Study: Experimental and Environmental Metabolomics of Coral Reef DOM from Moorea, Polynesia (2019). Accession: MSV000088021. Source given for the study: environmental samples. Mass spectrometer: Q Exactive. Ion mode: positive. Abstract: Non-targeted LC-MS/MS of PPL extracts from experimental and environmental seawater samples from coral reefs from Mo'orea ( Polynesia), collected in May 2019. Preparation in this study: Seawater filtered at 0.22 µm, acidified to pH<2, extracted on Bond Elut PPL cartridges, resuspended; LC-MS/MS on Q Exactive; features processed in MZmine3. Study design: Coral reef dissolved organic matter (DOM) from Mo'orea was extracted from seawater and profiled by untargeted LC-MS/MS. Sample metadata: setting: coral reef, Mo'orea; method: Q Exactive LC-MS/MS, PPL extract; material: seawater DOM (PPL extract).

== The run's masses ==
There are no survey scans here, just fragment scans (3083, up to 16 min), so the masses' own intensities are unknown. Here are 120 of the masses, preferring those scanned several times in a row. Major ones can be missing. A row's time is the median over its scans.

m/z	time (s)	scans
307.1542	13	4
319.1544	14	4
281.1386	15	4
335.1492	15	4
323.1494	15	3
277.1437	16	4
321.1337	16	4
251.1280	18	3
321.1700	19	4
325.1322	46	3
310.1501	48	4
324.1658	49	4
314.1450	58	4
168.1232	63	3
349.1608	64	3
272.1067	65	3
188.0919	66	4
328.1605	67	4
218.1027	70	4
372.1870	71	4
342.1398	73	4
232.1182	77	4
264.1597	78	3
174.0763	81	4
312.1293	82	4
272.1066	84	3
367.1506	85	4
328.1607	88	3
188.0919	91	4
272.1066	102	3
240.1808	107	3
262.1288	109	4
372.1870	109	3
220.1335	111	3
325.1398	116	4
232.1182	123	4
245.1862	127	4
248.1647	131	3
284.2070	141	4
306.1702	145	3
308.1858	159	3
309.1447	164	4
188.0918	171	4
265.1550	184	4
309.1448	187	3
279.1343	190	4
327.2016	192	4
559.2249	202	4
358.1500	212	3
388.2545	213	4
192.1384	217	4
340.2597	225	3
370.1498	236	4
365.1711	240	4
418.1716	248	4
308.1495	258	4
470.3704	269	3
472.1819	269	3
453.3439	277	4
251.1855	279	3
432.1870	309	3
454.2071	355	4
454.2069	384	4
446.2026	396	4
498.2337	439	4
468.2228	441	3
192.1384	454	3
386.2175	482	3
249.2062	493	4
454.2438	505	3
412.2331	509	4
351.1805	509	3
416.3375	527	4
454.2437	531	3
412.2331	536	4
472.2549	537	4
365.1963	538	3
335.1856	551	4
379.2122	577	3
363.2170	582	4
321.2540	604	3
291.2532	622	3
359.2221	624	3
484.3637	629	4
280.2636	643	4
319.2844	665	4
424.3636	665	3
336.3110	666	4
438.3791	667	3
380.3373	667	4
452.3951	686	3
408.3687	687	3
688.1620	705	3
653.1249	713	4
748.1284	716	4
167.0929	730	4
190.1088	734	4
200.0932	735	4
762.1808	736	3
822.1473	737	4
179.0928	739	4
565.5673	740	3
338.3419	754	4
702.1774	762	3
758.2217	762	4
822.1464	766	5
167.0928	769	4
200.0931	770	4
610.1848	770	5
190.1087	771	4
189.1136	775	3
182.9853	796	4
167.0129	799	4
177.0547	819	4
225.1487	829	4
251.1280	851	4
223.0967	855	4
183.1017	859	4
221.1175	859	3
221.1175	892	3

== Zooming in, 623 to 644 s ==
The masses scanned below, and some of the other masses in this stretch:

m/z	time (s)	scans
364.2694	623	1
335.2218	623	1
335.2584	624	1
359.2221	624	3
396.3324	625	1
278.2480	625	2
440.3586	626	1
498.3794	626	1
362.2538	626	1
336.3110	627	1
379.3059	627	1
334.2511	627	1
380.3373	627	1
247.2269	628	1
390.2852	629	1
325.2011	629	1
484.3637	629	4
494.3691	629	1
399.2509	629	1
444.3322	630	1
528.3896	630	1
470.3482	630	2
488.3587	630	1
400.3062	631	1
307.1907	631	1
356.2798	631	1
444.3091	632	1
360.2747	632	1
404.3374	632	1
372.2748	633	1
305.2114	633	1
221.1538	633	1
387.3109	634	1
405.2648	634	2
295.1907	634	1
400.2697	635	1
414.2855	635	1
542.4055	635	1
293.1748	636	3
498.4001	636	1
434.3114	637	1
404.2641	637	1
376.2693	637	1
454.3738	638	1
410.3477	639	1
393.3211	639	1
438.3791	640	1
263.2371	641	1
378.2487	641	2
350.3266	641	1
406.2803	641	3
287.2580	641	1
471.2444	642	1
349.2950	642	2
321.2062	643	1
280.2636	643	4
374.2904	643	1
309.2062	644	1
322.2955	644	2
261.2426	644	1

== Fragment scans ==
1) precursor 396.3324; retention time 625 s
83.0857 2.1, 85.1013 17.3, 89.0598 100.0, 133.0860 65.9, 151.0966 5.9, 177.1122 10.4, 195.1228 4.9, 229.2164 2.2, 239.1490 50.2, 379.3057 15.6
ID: [M+NH4]+ of C20H42O6; a weak lead is 2-[2-[2-[2-(2-decoxyethoxy)ethoxy]ethoxy]ethoxy]ethanol, CCCCCCCCCCOCCOCCOCCOCCOCCO or something close to it. Class: Organooxygen compounds.
Fragment ions:
m/z 85.1013 C6H13+
m/z 89.0598 C4H9O2+
m/z 133.0860 C6H13O3+
m/z 151.0966 C6H15O4+
m/z 177.1122 C8H17O4+
m/z 195.1228 C8H19O5+
m/z 239.1490 C10H23O6+
m/z 379.3057 C20H43O6+ loss of NH3

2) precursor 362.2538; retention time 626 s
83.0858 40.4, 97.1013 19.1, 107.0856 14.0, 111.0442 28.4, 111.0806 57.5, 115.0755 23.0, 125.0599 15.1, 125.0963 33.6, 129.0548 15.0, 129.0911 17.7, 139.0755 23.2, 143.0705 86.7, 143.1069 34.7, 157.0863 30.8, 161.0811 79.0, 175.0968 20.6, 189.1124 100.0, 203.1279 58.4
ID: Ion C18H36NO6+, likely [M+NH4]+ of C18H32O6; structure open. Class: Fatty Acyls.
Fragment ions:
m/z 83.0858 C6H11+
m/z 97.1013 C7H13+
m/z 107.0856 C8H11+
m/z 111.0442 C6H7O2+
m/z 111.0806 C7H11O+
m/z 115.0755 C6H11O2+
m/z 125.0599 C7H9O2+
m/z 125.0963 C8H13O+
m/z 129.0548 C6H9O3+
m/z 129.0911 C7H13O2+
m/z 139.0755 C8H11O2+
m/z 143.0705 C7H11O3+
m/z 143.1069 C8H15O2+
m/z 157.0863 C8H13O3+
m/z 161.0811 C7H13O4+
m/z 175.0968 C8H15O4+
m/z 189.1124 C9H17O4+
m/z 203.1279 C10H19O4+

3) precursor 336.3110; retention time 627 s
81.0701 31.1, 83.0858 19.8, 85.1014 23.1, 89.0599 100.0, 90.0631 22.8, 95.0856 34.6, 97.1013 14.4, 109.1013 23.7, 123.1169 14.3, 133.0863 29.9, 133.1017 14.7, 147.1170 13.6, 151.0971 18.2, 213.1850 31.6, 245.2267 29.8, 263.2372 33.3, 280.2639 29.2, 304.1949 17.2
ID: Ion C18H42NO4+, likely [M+NH4]+ of C18H38O4; structure open.
Fragment ions:
m/z 81.0701 C6H9+
m/z 83.0858 C6H11+
m/z 85.1014 C6H13+
m/z 95.0856 C7H11+
m/z 97.1013 C7H13+
m/z 109.1013 C8H13+
m/z 123.1169 C9H15+
m/z 133.1017 C10H13+
m/z 147.1170 C11H15+
m/z 151.0971 C6H15O4+

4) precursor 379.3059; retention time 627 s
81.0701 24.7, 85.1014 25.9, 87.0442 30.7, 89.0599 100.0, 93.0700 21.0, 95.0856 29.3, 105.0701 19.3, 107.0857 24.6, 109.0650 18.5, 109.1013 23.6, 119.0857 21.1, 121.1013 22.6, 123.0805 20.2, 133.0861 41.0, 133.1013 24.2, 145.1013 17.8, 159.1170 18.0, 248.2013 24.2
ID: Elutes with scan 1, and together they fit one molecule, C20H42O6, as [M+NH4]+ there and [M+H]+ here. So this ion is probably C20H43O6+.
Fragment ions:
m/z 81.0701 C6H9+
m/z 85.1014 C6H13+
m/z 87.0442 C4H7O2+
m/z 89.0599 C4H9O2+
m/z 93.0700 C7H9+
m/z 95.0856 C7H11+
m/z 105.0701 C8H9+
m/z 107.0857 C8H11+
m/z 109.0650 C7H9O+
m/z 109.1013 C8H13+
m/z 119.0857 C9H11+
m/z 121.1013 C9H13+
m/z 123.0805 C8H11O+
m/z 133.0861 C6H13O3+
m/z 133.1013 C10H13+
m/z 145.1013 C11H13+
m/z 159.1170 C12H15+

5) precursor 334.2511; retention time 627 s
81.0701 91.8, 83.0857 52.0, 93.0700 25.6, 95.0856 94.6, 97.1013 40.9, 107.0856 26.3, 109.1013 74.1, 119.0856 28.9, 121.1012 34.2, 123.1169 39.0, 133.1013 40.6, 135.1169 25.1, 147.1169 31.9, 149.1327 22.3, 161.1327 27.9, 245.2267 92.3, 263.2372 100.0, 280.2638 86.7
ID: Low-mass fragments fit 161.1327 C12H17+, 149.1327 C11H17+, 147.1169 C11H15+, 135.1169 C10H15+, 133.1013 C10H13+, 123.1169 C9H15+, 121.1012 C9H13+, 119.0856 C9H11+, 109.1013 C8H13+, 107.0856 C8H11+, 97.1013 C7H13+, 95.0856 C7H11+, 93.0700 C7H9+, 83.0857 C6H11+, 81.0701 C6H9+. Ranked ion formulas (unconfirmed): C17H37NO3P+ 0.09. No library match.

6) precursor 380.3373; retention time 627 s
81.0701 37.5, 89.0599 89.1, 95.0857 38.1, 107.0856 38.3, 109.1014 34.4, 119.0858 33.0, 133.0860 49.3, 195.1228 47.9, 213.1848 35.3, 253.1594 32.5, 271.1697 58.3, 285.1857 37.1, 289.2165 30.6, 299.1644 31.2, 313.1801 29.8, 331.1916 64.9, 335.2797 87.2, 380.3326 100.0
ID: Precursor loses C2H7N to 335.2797. Low-mass fragments fit 133.0860 C6H13O3+, 119.0858 C9H11+, 109.1014 C8H13+, 107.0856 C8H11+, 95.0857 C7H11+, 89.0599 C4H9O2+, 81.0701 C6H9+. Often a marker: 133.0860 (polyethylene glycol unit), 89.0599 (polyethylene glycol unit); isomers are possible. Formula: undetermined. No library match.

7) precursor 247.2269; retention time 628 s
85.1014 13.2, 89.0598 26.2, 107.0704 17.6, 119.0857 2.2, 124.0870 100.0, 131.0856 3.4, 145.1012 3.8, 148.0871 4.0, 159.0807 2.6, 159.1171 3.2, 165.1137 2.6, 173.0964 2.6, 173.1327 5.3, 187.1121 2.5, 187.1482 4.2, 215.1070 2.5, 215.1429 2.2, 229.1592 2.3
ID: Ion C14H31O3+, likely [M+H]+ of C14H30O3; structure open.

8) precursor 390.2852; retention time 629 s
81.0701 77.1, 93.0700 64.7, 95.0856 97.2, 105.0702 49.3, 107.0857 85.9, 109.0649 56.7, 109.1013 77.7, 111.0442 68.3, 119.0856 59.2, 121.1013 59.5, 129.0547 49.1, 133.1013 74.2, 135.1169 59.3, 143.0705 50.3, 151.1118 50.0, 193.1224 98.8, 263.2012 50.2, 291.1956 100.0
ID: Ion C20H40NO6+, likely [M+NH4]+ of C20H36O6; structure open.
Fragment ions:
m/z 81.0701 C6H9+
m/z 93.0700 C7H9+
m/z 95.0856 C7H11+
m/z 105.0702 C8H9+
m/z 107.0857 C8H11+
m/z 109.0649 C7H9O+
m/z 109.1013 C8H13+
m/z 111.0442 C6H7O2+
m/z 119.0856 C9H11+
m/z 121.1013 C9H13+
m/z 129.0547 C6H9O3+
m/z 133.1013 C10H13+
m/z 135.1169 C10H15+
m/z 143.0705 C7H11O3+
m/z 151.1118 C10H15O+
m/z 193.1224 C12H17O2+
m/z 263.2012 C17H27O2+
m/z 291.1956 C18H27O3+

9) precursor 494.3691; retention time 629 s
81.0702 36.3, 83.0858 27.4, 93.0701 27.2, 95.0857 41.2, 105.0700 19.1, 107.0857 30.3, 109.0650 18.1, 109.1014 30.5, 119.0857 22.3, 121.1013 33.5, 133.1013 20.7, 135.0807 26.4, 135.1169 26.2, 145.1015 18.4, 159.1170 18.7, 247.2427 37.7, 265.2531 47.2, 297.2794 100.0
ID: Ranked ion formulas (unconfirmed): C25H52NO8+ 0.84. Under C25H52NO8+: assigned ions: 297.2794 C19H37O2+, 265.2531 C18H33O+, 247.2427 C18H31+, 159.1170 C12H15+, 145.1015 C11H13+, 135.1169 C10H15+, 135.0807 C9H11O+, 133.1013 C10H13+, 121.1013 C9H13+, 119.0857 C9H11+, 109.1014 C8H13+, 109.0650 C7H9O+, 107.0857 C8H11+, 105.0700 C8H9+, 95.0857 C7H11+, 93.0701 C7H9+, 83.0858 C6H11+, 81.0702 C6H9+. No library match.

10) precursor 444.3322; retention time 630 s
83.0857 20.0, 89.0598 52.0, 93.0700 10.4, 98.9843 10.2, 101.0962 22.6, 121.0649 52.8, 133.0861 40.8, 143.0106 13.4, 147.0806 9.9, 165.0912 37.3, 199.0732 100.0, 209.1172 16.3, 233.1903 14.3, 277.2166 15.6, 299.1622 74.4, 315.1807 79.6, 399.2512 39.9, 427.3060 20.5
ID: Composition C24H46NO6+; not identified further. Class: Benzene and substituted derivatives.
Fragment ions:
m/z 83.0857 C6H11+
m/z 93.0700 C7H9+
m/z 101.0962 C6H13O+
m/z 121.0649 C8H9O+
m/z 147.0806 C10H11O+
m/z 165.0912 C10H13O2+
m/z 209.1172 C12H17O3+
m/z 233.1903 C16H25O+
m/z 315.1807 C16H27O6+
m/z 427.3060 C24H43O6+ loss of NH3

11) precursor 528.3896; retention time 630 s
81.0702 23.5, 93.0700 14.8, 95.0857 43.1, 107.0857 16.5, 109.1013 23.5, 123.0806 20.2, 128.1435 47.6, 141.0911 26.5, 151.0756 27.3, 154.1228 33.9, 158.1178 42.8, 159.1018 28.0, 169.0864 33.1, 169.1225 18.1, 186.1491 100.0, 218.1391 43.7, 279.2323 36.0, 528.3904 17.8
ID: Ion C29H54NO7+, likely [M+H]+ of C29H53NO7; structure open.
Fragment ions:
m/z 81.0702 C6H9+
m/z 93.0700 C7H9+
m/z 95.0857 C7H11+
m/z 107.0857 C8H11+
m/z 109.1013 C8H13+
m/z 123.0806 C8H11O+
m/z 128.1435 C8H18N+
m/z 141.0911 C8H13O2+
m/z 151.0756 C9H11O2+
m/z 154.1228 C9H16NO+
m/z 158.1178 C8H16NO2+
m/z 159.1018 C8H15O3+
m/z 169.0864 C9H13O3+
m/z 169.1225 C10H17O2+
m/z 186.1491 C10H20NO2+
m/z 218.1391 C10H20NO4+
m/z 279.2323 C18H31O2+
m/z 528.3904 C29H54NO7+ precursor

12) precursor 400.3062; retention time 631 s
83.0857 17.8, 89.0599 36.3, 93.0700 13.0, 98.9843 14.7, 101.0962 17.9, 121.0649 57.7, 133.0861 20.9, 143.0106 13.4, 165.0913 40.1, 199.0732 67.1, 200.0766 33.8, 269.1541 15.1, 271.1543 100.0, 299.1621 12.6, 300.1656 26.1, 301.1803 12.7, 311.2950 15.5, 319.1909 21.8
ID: [M+NH4]+ of C22H38O5; a weak lead is Triton X-45(n=4), CC(C)(C)CC(C)(C)c1ccc(OCCOCCOCCOCCO)cc1 or something close to it.
Chance of each structure for C22H38O5 [M+NH4]+:
Triton X-45(n=4), CC(C)(C)CC(C)(C)c1ccc(OCCOCCOCCOCCO)cc1 35%
not listed 65%
Fragment ions:
m/z 83.0857 C6H11+
m/z 93.0700 C7H9+
m/z 101.0962 C6H13O+
m/z 121.0649 C8H9O+
m/z 165.0913 C10H13O2+
m/z 271.1543 C14H23O5+
m/z 311.2950 C20H39O2+ loss of C2H3NO3

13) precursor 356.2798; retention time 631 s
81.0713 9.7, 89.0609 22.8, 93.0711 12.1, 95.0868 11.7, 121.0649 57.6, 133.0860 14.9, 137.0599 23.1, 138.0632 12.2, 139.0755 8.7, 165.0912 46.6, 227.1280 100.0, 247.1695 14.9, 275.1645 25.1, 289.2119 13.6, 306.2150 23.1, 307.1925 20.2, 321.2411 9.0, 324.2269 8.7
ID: Ion C20H38NO4+, likely [M+NH4]+ of C20H34O4; structure open. This scan alone may not settle the call.
Fragment ions:
m/z 121.0649 C8H9O+
m/z 137.0599 C8H9O2+
m/z 139.0755 C8H11O2+
m/z 165.0912 C10H13O2+
m/z 227.1280 C12H19O4+

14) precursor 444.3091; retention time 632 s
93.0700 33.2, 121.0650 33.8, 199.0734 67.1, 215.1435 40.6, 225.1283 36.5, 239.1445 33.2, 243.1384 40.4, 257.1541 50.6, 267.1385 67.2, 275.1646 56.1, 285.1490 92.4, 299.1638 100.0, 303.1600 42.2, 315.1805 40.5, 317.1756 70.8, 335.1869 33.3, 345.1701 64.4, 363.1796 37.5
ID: Best ion formula, uncertain: C20H47NO7P+. This scan alone may not settle the call.
Fragment ions:
m/z 93.0700 C7H9+
m/z 121.0650 C8H9O+
m/z 199.0734 C6H16O5P+
m/z 215.1435 C15H19O+

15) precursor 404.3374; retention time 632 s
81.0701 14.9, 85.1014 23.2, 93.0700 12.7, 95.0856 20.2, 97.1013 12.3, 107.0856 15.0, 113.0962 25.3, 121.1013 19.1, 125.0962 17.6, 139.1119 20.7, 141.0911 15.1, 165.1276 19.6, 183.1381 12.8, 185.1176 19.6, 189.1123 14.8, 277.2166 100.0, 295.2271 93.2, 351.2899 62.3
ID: Ion C22H46NO5+, likely [M+NH4]+ of C22H42O5; structure open. This scan alone may not settle the call.
Fragment ions:
m/z 81.0701 C6H9+
m/z 85.1014 C6H13+
m/z 93.0700 C7H9+
m/z 95.0856 C7H11+
m/z 97.1013 C7H13+
m/z 107.0856 C8H11+
m/z 113.0962 C7H13O+
m/z 121.1013 C9H13+
m/z 125.0962 C8H13O+
m/z 139.1119 C9H15O+
m/z 141.0911 C8H13O2+
m/z 165.1276 C11H17O+
m/z 183.1381 C11H19O2+
m/z 185.1176 C10H17O3+
m/z 189.1123 C9H17O4+
m/z 351.2899 C22H39O3+ loss of 2 H2O + NH3

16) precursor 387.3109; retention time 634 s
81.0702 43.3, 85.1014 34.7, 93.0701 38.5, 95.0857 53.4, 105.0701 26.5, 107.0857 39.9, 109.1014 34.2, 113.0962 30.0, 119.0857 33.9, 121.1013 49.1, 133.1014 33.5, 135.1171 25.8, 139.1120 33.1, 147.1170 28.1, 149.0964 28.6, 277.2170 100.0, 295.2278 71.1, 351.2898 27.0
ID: Comes out with scan 15, and the two masses fit one molecule, C22H42O5, as [M+NH4]+ there and [M+H]+ here. Going by this scan only: Precursor loses 2 H2O to 351.2898. Ranked ion formulas (unconfirmed): C22H43O5+ 0.60. Top candidate: [M+H]+ of C22H42O5. Under C22H43O5+: fragments: 351.2898 C22H39O3+, 149.0964 C10H13O+, 147.1170 C11H15+, 139.1120 C9H15O+, 135.1171 C10H15+, 133.1014 C10H13+, 121.1013 C9H13+, 119.0857 C9H11+, 113.0962 C7H13O+, 109.1014 C8H13+, 107.0857 C8H11+, 105.0701 C8H9+, 95.0857 C7H11+, 93.0701 C7H9+, 85.1014 C6H13+, 81.0702 C6H9+. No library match. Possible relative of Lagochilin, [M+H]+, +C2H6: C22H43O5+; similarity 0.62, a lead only.

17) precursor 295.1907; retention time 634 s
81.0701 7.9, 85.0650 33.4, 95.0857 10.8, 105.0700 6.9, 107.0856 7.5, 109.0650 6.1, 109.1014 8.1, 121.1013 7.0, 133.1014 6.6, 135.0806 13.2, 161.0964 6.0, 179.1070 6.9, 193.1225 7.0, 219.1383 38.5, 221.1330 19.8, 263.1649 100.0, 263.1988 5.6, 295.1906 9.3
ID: Ion C17H27O4+, likely [M+H]+ of C17H26O4; structure open.
Fragment ions:
m/z 81.0701 C6H9+
m/z 85.0650 C5H9O+
m/z 95.0857 C7H11+
m/z 105.0700 C8H9+
m/z 107.0856 C8H11+
m/z 109.0650 C7H9O+
m/z 109.1014 C8H13+
m/z 121.1013 C9H13+
m/z 133.1014 C10H13+
m/z 135.0806 C9H11O+
m/z 161.0964 C11H13O+
m/z 179.1070 C11H15O2+
m/z 193.1225 C12H17O2+
m/z 219.1383 C14H19O2+ loss of C3H8O2
m/z 263.1649 C16H23O3+ loss of CH4O
m/z 295.1906 C17H27O4+ precursor

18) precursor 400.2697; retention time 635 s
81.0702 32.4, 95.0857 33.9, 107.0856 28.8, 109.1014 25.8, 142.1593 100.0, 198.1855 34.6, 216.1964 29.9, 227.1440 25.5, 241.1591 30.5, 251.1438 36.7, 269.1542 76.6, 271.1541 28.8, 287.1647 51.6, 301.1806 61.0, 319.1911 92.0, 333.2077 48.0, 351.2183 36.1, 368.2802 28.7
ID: Composition C21H38NO6+; not identified further.
Fragment ions:
m/z 81.0702 C6H9+
m/z 95.0857 C7H11+
m/z 107.0856 C8H11+
m/z 109.1014 C8H13+
m/z 198.1855 C12H24NO+
m/z 216.1964 C12H26NO2+
m/z 269.1542 C18H21O2+
m/z 271.1541 C14H23O5+
m/z 287.1647 C18H23O3+
m/z 301.1806 C19H25O3+
m/z 319.1911 C19H27O4+

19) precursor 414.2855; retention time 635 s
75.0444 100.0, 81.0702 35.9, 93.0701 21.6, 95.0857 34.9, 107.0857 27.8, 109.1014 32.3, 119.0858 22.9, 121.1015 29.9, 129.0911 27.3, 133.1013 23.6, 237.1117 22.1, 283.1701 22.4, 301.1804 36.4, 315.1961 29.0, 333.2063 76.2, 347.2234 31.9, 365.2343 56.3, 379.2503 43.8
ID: Best ion formula, uncertain: C22H40NO6+.
Fragment ions:
m/z 75.0444 C3H7O2+
m/z 81.0702 C6H9+
m/z 93.0701 C7H9+
m/z 95.0857 C7H11+
m/z 107.0857 C8H11+
m/z 109.1014 C8H13+
m/z 119.0858 C9H11+
m/z 121.1015 C9H13+
m/z 129.0911 C7H13O2+
m/z 133.1013 C10H13+
m/z 283.1701 C19H23O2+
m/z 301.1804 C19H25O3+
m/z 315.1961 C20H27O3+
m/z 333.2063 C20H29O4+

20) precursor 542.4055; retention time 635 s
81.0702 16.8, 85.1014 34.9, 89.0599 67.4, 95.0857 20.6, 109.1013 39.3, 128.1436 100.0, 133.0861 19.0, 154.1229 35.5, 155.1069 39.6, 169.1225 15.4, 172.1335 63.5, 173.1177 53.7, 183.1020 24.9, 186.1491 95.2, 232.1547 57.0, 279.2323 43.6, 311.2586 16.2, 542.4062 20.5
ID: Composition C30H56NO7+; not identified further.
Fragment ions:
m/z 81.0702 C6H9+
m/z 85.1014 C6H13+
m/z 95.0857 C7H11+
m/z 109.1013 C8H13+
m/z 128.1436 C8H18N+
m/z 154.1229 C9H16NO+
m/z 155.1069 C9H15O2+
m/z 169.1225 C10H17O2+
m/z 172.1335 C9H18NO2+
m/z 173.1177 C9H17O3+
m/z 183.1020 C10H15O3+
m/z 186.1491 C10H20NO2+
m/z 232.1547 C11H22NO4+
m/z 279.2323 C18H31O2+
m/z 311.2586 C19H35O3+
m/z 542.4062 C30H56NO7+ precursor

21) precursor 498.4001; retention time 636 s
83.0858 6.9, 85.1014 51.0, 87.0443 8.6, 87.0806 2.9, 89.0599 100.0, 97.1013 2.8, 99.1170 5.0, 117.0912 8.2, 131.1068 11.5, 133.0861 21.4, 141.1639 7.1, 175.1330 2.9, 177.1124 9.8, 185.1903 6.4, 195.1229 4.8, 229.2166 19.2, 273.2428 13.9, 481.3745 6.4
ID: [M+NH4]+ of C25H52O8; a weak lead is CCCCCCCCCCCOCCOCCOCCOCCOCCOCCOCCO or something close to it. Class: Organooxygen compounds.
Fragment ions:
m/z 83.0858 C6H11+
m/z 85.1014 C6H13+
m/z 87.0443 C4H7O2+
m/z 89.0599 C4H9O2+
m/z 99.1170 C7H15+
m/z 117.0912 C6H13O2+
m/z 131.1068 C7H15O2+
m/z 133.0861 C6H13O3+
m/z 141.1639 C10H21+
m/z 177.1124 C8H17O4+
m/z 185.1903 C12H25O+
m/z 195.1229 C8H19O5+
m/z 229.2166 C14H29O2+
m/z 273.2428 C16H33O3+
m/z 481.3745 C25H53O8+ loss of NH3

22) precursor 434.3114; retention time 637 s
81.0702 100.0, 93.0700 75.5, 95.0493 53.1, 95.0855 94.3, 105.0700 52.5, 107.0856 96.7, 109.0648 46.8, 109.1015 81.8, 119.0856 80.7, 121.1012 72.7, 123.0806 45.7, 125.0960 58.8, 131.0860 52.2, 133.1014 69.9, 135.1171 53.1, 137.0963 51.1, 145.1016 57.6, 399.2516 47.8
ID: Ion C22H44NO7+, likely [M+NH4]+ of C22H40O7; structure open.
Fragment ions:
m/z 81.0702 C6H9+
m/z 93.0700 C7H9+
m/z 95.0493 C6H7O+
m/z 95.0855 C7H11+
m/z 105.0700 C8H9+
m/z 107.0856 C8H11+
m/z 109.0648 C7H9O+
m/z 109.1015 C8H13+
m/z 119.0856 C9H11+
m/z 121.1012 C9H13+
m/z 123.0806 C8H11O+
m/z 125.0960 C8H13O+
m/z 131.0860 C10H11+
m/z 133.1014 C10H13+
m/z 135.1171 C10H15+
m/z 137.0963 C9H13O+
m/z 145.1016 C11H13+

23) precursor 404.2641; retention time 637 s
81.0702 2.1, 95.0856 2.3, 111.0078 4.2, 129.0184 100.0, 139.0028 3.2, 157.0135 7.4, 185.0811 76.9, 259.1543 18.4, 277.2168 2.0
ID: Ion C20H38NO7+, likely [M+NH4]+ of C20H34O7; structure open. Class: Carboxylic acids and derivatives.
Fragment ions:
m/z 111.0078 C5H3O3+
m/z 129.0184 C5H5O4+
m/z 157.0135 C6H5O5+
m/z 185.0811 C9H13O4+
m/z 259.1543 C13H23O5+

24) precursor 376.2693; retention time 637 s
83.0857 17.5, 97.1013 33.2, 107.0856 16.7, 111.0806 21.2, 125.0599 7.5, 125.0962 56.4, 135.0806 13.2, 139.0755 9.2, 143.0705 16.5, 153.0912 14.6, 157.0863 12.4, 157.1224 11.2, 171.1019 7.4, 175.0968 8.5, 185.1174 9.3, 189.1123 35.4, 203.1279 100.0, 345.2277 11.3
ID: Ion C19H38NO6+, likely [M+NH4]+ of C19H34O6; structure open.
Fragment ions:
m/z 83.0857 C6H11+
m/z 97.1013 C7H13+
m/z 107.0856 C8H11+
m/z 111.0806 C7H11O+
m/z 125.0599 C7H9O2+
m/z 125.0962 C8H13O+
m/z 135.0806 C9H11O+
m/z 139.0755 C8H11O2+
m/z 143.0705 C7H11O3+
m/z 153.0912 C9H13O2+
m/z 157.0863 C8H13O3+
m/z 157.1224 C9H17O2+
m/z 171.1019 C9H15O3+
m/z 175.0968 C8H15O4+
m/z 185.1174 C10H17O3+
m/z 189.1123 C9H17O4+
m/z 203.1279 C10H19O4+
m/z 345.2277 C18H33O6+ loss of CH5N

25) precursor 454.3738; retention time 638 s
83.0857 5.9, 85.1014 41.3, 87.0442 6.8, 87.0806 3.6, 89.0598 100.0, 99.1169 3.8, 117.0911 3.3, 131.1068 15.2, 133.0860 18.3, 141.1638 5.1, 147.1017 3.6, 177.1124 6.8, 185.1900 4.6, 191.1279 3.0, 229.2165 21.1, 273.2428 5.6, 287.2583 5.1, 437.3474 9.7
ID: [M+NH4]+ of C23H48O7; a weak lead is CCCCCCCCCCCOCCOCCOCCOCCOCCOCCO or something close to it. Class: Organooxygen compounds.
Fragment ions:
m/z 83.0857 C6H11+
m/z 85.1014 C6H13+
m/z 87.0442 C4H7O2+
m/z 89.0598 C4H9O2+
m/z 131.1068 C7H15O2+
m/z 133.0860 C6H13O3+
m/z 141.1638 C10H21+
m/z 177.1124 C8H17O4+
m/z 185.1900 C12H25O+
m/z 229.2165 C14H29O2+
m/z 437.3474 C23H49O7+ loss of NH3

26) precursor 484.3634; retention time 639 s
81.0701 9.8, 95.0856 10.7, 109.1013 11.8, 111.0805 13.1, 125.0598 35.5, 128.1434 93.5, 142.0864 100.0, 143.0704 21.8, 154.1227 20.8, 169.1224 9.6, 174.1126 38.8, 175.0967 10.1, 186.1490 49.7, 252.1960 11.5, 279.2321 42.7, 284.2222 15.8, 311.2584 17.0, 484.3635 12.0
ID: Composition C27H50NO6+; not identified further.
Fragment ions:
m/z 81.0701 C6H9+
m/z 95.0856 C7H11+
m/z 109.1013 C8H13+
m/z 111.0805 C7H11O+
m/z 125.0598 C7H9O2+
m/z 128.1434 C8H18N+
m/z 142.0864 C7H12NO2+
m/z 143.0704 C7H11O3+
m/z 154.1227 C9H16NO+
m/z 169.1224 C10H17O2+
m/z 174.1126 C8H16NO3+
m/z 175.0967 C8H15O4+
m/z 186.1490 C10H20NO2+
m/z 252.1960 C15H26NO2+
m/z 279.2321 C18H31O2+
m/z 284.2222 C16H30NO3+
m/z 311.2584 C19H35O3+
m/z 484.3635 C27H50NO6+ precursor

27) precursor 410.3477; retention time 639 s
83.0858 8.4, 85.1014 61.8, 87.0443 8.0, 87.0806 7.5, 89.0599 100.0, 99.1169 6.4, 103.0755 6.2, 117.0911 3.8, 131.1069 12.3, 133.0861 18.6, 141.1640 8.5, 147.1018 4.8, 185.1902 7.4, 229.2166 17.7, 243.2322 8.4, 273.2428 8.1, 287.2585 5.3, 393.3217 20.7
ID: [M+NH4]+ of C21H44O6; a weak lead is 2-[2-[2-[2-(2-undecoxyethoxy)ethoxy]ethoxy]ethoxy]ethanol, CCCCCCCCCCCOCCOCCOCCOCCOCCO or something close to it. Class: Organooxygen compounds.
Fragment ions:
m/z 83.0858 C6H11+
m/z 85.1014 C6H13+
m/z 87.0443 C4H7O2+
m/z 87.0806 C5H11O+
m/z 99.1169 C7H15+
m/z 103.0755 C5H11O2+
m/z 131.1069 C7H15O2+
m/z 141.1640 C10H21+
m/z 147.1018 C7H15O3+
m/z 185.1902 C12H25O+
m/z 393.3217 C21H45O6+ loss of NH3

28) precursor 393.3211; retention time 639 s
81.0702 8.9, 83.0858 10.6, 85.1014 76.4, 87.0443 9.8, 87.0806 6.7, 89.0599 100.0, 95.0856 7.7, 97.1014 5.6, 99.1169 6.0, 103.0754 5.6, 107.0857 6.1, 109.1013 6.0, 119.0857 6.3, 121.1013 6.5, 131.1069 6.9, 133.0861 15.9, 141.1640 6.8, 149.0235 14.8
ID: Appears at about the same time as scan 27, and together they fit one molecule, C21H44O6, as [M+NH4]+ there and [M+H]+ here. So this ion is probably C21H45O6+.
Fragment ions:
m/z 81.0702 C6H9+
m/z 83.0858 C6H11+
m/z 85.1014 C6H13+
m/z 87.0443 C4H7O2+
m/z 87.0806 C5H11O+
m/z 95.0856 C7H11+
m/z 97.1014 C7H13+
m/z 99.1169 C7H15+
m/z 103.0754 C5H11O2+
m/z 107.0857 C8H11+
m/z 109.1013 C8H13+
m/z 119.0857 C9H11+
m/z 121.1013 C9H13+
m/z 131.1069 C7H15O2+
m/z 141.1640 C10H21+

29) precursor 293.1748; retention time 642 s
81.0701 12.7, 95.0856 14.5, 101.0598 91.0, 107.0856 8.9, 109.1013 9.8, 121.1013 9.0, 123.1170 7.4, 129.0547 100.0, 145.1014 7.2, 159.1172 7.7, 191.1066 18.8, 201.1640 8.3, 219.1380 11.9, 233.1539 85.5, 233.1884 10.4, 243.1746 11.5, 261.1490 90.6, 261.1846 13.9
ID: Ion C17H25O4+, likely [M+H]+ of C17H24O4; structure open.
Chance of each structure for C17H24O4 [M+H]+:
COC(=O)CCCC(=O)c1cc(C(C)C)c(OC)cc1C 11%
methyl 5-(4-ethoxy-2,3,6-trimethylphenyl)-5-oxopentanoate, CCOc1cc(C)c(C(=O)CCCC(=O)OC)c(C)c1C 6%
not listed 83%
Fragment ions:
m/z 81.0701 C6H9+
m/z 95.0856 C7H11+
m/z 101.0598 C5H9O2+
m/z 107.0856 C8H11+
m/z 109.1013 C8H13+
m/z 121.1013 C9H13+
m/z 123.1170 C9H15+
m/z 129.0547 C6H9O3+
m/z 145.1014 C11H13+
m/z 159.1172 C12H15+
m/z 191.1066 C12H15O2+
m/z 201.1640 C15H21+ loss of C2H4O4
m/z 219.1380 C14H19O2+ loss of C3H6O2
m/z 233.1539 C15H21O2+ loss of C2H4O2
m/z 261.1490 C16H21O3+ loss of CH4O

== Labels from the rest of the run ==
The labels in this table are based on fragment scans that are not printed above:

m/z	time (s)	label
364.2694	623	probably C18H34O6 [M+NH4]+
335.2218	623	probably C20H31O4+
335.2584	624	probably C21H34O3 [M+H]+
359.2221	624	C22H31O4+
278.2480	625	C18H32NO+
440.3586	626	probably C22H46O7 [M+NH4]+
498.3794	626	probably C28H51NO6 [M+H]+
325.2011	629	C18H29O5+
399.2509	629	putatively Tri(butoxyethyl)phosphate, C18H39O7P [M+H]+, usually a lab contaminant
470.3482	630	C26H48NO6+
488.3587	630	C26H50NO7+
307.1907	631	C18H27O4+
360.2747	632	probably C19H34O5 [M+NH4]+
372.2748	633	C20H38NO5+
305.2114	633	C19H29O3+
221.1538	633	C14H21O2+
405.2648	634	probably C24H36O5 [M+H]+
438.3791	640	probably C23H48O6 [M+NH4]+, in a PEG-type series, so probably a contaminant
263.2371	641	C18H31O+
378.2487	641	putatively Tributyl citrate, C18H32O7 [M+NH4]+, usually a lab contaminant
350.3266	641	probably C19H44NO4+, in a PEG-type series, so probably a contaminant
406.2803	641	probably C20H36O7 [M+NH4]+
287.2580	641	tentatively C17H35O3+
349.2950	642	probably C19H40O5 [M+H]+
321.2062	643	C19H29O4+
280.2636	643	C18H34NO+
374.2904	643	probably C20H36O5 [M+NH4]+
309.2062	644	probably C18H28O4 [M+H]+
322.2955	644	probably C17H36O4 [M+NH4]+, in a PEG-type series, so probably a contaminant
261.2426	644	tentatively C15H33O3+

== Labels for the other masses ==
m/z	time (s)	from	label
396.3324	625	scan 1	tentatively 2-[2-[2-[2-(2-decoxyethoxy)ethoxy]ethoxy]ethoxy]ethanol or an isomer, C20H42O6 [M+NH4]+, usually a lab contaminant
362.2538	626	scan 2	probably C18H32O6 [M+NH4]+
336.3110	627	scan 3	probably C18H38O4 [M+NH4]+, in a PEG-type series, so probably a contaminant
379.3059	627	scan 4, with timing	probably [M+H]+ of the molecule that gives 396.3324 (C20H42O6), usually a lab contaminant
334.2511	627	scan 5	unassigned
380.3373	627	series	likely an ethoxylated polymer, one of a series 44.026 Da apart in neutral mass
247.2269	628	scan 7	probably C14H30O3 [M+H]+
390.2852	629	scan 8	probably C20H36O6 [M+NH4]+
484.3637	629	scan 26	C27H50NO6+
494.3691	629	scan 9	unassigned
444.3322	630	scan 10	C24H46NO6+
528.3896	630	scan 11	probably C29H53NO7 [M+H]+
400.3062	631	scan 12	tentatively Triton X-45(n=4) or an isomer, C22H38O5 [M+NH4]+, usually a lab contaminant
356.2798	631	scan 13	probably C20H34O4 [M+NH4]+
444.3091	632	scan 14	tentatively C20H47NO7P+
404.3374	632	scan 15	probably C22H42O5 [M+NH4]+
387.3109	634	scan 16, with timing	probably [M+H]+ of the molecule that gives 404.3374 (C22H42O5)
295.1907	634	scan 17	probably C17H26O4 [M+H]+
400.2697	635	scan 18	C21H38NO6+
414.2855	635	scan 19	tentatively C22H40NO6+
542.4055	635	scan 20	C30H56NO7+
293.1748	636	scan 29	probably C17H24O4 [M+H]+
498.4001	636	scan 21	tentatively CCCCCCCCCCCOCCOCCOCCOCCOCCOCCOCCO or an isomer, C25H52O8 [M+NH4]+, usually a lab contaminant
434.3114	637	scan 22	probably C22H40O7 [M+NH4]+
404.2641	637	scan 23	probably C20H34O7 [M+NH4]+
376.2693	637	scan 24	probably C19H34O6 [M+NH4]+
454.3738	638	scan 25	tentatively CCCCCCCCCCCOCCOCCOCCOCCOCCOCCO or an isomer, C23H48O7 [M+NH4]+, usually a lab contaminant
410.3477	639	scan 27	tentatively 2-[2-[2-[2-(2-undecoxyethoxy)ethoxy]ethoxy]ethoxy]ethanol or an isomer, C21H44O6 [M+NH4]+, usually a lab contaminant
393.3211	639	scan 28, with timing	probably [M+H]+ of the molecule that gives 410.3477 (C21H44O6), usually a lab contaminant
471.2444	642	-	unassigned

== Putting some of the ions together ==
- At 625 s, 2 masses probably come from one molecule, tentatively 2-[2-[2-[2-(2-decoxyethoxy)ethoxy]ethoxy]ethoxy]ethanol or an isomer (C20H42O6), usually a lab contaminant: 396.3324 [M+NH4]+ and 379.3059 [M+H]+.
- At 632 s, 2 masses probably come from one molecule, C22H42O5: 404.3374 [M+NH4]+ and 387.3109 [M+H]+.
- At 639 s, 2 masses probably come from one molecule, tentatively 2-[2-[2-[2-(2-undecoxyethoxy)ethoxy]ethoxy]ethoxy]ethanol or an isomer (C21H44O6), usually a lab contaminant: 410.3477 [M+NH4]+ and 393.3211 [M+H]+.